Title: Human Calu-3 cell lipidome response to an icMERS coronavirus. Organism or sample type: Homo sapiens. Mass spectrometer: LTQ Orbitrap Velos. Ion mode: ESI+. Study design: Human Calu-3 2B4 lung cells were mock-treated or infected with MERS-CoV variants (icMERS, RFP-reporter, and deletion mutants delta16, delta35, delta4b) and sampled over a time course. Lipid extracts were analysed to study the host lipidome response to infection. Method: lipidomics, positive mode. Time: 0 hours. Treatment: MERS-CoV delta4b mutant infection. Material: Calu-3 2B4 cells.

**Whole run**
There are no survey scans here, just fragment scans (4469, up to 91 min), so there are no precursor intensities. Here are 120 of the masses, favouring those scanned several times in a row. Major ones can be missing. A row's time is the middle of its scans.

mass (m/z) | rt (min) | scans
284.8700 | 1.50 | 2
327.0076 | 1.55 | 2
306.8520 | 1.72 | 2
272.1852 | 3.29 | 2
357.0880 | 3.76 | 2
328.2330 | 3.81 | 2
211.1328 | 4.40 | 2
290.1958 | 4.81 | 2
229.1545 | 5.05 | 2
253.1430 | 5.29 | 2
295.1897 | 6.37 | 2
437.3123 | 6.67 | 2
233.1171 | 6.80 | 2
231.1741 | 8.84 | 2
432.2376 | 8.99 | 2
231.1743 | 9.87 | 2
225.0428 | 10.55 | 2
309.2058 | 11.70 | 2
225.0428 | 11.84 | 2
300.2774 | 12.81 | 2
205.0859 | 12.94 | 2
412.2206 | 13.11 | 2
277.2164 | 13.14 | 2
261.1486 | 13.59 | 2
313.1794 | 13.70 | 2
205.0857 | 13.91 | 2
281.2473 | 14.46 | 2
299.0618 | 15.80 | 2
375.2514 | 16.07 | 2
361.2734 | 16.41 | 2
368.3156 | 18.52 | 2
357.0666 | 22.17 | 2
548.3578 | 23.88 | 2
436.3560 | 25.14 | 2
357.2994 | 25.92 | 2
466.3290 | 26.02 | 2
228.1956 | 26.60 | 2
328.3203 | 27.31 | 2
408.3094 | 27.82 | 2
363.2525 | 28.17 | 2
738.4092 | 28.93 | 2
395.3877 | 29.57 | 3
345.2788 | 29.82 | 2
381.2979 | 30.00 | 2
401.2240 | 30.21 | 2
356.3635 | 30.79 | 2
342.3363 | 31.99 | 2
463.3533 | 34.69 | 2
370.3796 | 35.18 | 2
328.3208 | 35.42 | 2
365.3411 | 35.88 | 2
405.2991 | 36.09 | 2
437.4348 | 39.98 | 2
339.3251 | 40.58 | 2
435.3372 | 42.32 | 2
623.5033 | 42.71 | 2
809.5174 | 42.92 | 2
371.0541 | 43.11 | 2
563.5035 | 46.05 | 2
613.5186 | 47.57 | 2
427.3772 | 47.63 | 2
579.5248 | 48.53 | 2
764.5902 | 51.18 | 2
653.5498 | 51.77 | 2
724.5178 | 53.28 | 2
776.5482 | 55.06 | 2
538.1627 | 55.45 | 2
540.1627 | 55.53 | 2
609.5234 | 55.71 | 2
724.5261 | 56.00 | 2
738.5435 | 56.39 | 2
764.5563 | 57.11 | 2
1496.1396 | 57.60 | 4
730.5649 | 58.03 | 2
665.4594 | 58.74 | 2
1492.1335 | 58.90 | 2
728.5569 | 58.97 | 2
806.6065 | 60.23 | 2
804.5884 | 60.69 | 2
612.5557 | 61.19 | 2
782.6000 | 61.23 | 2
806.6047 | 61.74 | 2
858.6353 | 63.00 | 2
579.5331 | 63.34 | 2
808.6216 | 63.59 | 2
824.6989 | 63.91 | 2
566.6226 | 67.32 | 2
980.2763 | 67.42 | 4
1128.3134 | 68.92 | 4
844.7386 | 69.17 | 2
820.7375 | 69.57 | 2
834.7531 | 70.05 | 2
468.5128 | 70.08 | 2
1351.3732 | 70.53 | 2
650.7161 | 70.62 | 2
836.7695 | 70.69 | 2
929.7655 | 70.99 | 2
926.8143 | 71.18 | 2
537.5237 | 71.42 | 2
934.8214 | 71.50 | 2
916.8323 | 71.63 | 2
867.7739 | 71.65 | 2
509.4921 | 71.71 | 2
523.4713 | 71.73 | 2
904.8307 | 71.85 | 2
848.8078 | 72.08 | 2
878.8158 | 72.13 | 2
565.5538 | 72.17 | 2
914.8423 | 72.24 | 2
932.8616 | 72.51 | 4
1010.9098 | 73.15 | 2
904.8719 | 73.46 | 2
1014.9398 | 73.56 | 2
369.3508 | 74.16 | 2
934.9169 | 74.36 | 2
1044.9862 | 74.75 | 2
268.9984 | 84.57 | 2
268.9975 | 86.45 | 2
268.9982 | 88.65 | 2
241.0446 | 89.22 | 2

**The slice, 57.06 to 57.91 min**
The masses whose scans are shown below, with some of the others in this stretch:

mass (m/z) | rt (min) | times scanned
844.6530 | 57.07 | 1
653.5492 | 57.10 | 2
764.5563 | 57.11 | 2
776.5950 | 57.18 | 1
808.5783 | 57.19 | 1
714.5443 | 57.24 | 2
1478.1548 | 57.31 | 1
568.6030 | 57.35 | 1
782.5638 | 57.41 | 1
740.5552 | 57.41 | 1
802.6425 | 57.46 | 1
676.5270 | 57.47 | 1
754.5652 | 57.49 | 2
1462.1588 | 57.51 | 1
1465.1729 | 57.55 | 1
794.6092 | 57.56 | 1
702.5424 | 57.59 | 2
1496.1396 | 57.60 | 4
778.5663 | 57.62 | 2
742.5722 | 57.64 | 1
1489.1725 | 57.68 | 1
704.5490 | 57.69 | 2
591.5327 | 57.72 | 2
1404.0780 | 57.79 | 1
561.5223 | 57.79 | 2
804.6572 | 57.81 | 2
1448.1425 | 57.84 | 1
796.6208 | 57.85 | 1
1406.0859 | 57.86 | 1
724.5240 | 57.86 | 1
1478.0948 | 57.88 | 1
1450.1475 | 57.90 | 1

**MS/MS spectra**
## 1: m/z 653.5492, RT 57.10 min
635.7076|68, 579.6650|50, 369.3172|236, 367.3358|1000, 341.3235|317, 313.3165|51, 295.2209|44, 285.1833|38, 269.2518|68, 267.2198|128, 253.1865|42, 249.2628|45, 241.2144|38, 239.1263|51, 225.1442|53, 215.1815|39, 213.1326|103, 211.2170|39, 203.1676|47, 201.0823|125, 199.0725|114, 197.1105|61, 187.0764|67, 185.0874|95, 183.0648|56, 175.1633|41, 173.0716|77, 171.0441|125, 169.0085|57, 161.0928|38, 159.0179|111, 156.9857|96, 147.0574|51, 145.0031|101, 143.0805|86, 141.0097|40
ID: The ion is C43H73O4+. This scan alone may not settle the call.

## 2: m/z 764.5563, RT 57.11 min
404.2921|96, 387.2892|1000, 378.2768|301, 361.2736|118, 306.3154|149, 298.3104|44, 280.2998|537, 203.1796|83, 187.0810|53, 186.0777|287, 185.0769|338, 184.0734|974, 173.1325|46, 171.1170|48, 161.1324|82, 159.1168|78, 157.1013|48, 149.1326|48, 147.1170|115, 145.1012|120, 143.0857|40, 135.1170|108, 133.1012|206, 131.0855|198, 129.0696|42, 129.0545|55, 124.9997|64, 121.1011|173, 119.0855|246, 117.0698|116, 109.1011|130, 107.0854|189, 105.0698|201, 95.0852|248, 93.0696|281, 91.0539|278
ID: ether phosphatidylcholine; PC O-36:6; C44H78NO7P; [M+H]+.

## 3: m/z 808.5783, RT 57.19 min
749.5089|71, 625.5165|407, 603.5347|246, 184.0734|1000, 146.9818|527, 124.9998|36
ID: Best ion formula, uncertain: C44H84NNaO8P+. Likely class: Glycerophospholipids. This scan alone may not settle the call.

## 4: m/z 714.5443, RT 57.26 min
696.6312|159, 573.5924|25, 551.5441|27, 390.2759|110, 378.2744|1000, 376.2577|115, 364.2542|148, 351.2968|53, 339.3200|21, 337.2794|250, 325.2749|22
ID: Best ion formula, uncertain: C40H77NO7P+.

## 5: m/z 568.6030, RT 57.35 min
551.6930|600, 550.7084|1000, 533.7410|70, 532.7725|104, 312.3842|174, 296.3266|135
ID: Likely inorganic or metal-containing ion.

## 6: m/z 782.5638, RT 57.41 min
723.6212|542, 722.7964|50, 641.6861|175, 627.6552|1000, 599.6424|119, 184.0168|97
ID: The ion is C42H82NNaO8P+. This scan alone may not settle the call. Much of the strong signal is not assigned to this ion.

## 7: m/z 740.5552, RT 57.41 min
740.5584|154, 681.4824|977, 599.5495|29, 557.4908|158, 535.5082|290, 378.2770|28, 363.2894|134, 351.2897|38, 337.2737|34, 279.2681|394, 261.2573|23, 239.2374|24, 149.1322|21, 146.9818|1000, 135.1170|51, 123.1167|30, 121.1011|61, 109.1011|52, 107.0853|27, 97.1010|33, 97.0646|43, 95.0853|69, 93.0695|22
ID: Precursor loses C3H9N to 681.4824. Peaks explained: 681.4824 C37H71NaO7P+, 279.2681 C19H35O+, 146.9818 C2H5NaO4P+. C40H80NNaO7P+; most likely C40H80NO7P as [M+Na]+. No structure assigned. Likely class: Glycerophospholipids.

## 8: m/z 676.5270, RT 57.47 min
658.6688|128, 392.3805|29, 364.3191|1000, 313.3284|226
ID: Best ion formula, uncertain: C37H75NO7P+.

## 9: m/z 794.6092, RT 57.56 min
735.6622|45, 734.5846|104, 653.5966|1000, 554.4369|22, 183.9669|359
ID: Tentatively the lipid PC O-38:5 (C46H84NO7P, [M+H]+). This scan alone may not settle the call.

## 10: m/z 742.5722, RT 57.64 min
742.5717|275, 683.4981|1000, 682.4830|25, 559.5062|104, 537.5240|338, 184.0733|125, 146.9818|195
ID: Precursor loses C3H9N to 683.4981. Best ion formula, uncertain: C40H82NNaO7P+. Likely class: Glycerophospholipids.

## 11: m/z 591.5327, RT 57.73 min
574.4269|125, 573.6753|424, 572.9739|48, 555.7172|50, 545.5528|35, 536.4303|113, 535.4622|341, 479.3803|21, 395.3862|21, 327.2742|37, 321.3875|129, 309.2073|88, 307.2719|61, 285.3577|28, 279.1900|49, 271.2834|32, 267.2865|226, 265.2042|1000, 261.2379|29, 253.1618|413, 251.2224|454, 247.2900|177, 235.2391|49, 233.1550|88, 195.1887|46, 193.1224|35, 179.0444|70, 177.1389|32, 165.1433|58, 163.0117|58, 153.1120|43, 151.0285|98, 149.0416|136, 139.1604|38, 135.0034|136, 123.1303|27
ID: The ion is C38H71O4+. This scan alone may not settle the call. Much of the strong signal is not assigned to this ion.

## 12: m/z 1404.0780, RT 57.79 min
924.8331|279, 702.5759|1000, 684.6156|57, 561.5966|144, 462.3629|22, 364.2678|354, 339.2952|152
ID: The ion is C78H153N2O14P2+. Another ion of the same compound would help confirm this. Much of the strong signal is not assigned to this ion.

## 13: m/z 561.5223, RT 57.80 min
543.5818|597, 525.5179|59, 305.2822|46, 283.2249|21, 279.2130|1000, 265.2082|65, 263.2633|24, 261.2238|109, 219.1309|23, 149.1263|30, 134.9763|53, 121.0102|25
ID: Best ion formula, uncertain: C37H69O3+. This scan alone may not settle the call.

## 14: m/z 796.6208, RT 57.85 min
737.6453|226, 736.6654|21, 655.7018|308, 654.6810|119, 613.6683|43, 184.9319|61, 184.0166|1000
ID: Tentatively the lipid PC 38:2 (C46H88NO8P, [M+H-H2O]+).

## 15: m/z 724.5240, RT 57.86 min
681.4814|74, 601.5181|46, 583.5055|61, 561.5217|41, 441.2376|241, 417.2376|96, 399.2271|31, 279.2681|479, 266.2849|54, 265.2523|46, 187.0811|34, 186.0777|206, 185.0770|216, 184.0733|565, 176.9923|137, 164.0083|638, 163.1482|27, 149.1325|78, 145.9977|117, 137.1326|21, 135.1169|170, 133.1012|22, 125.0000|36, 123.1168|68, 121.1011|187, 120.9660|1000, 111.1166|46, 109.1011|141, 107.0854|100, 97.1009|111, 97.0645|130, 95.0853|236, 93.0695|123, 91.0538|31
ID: The ion is C39H76NNaO7P+. Likely class: Glycerophospholipids.

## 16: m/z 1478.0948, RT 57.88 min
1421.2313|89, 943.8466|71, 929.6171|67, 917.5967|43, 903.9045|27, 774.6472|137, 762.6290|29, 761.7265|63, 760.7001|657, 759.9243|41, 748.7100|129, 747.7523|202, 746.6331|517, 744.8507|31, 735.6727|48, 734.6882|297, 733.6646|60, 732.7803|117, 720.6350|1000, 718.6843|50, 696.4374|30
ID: Best ion formula, uncertain: C82H156N2NaO14P2+. Another ion of the same compound would help confirm this. Much of the strong signal is not assigned to this ion.

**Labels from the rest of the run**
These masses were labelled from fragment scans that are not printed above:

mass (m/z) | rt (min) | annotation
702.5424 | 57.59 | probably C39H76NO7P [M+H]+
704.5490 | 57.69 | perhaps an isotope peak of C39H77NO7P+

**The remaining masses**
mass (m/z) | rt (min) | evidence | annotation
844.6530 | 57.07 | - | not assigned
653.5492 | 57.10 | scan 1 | probably C43H73O4+
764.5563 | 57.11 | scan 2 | PC O-36:6, C44H78NO7P [M+H]+
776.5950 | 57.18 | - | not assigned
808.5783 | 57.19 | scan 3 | tentatively C44H84NNaO8P+
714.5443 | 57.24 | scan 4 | tentatively C40H77NO7P+
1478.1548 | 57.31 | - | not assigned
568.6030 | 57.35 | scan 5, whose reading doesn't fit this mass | not assigned
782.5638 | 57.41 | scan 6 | probably C42H82NNaO8P+ (the spectrum may be mixed)
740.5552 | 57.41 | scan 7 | probably C40H80NO7P [M+Na]+
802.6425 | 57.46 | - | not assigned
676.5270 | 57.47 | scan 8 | tentatively C37H75NO7P+
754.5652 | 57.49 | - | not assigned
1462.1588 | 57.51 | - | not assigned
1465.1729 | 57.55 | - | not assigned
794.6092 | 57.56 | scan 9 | tentatively PC O-38:5, C46H84NO7P [M+H]+
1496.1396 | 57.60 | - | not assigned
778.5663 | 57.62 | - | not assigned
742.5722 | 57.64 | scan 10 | tentatively C40H82NNaO7P+
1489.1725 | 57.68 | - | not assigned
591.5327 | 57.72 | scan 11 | probably C38H71O4+ (the spectrum may be mixed)
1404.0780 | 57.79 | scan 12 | probably C78H153N2O14P2+ (the spectrum may be mixed)
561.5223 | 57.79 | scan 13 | tentatively C37H69O3+
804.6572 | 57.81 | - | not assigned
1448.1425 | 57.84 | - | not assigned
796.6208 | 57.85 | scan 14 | tentatively PC 38:2, C46H88NO8P [M+H-H2O]+
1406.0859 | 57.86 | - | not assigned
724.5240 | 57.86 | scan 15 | C39H76NNaO7P+
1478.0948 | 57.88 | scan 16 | tentatively C82H156N2NaO14P2+ (the spectrum may be mixed)
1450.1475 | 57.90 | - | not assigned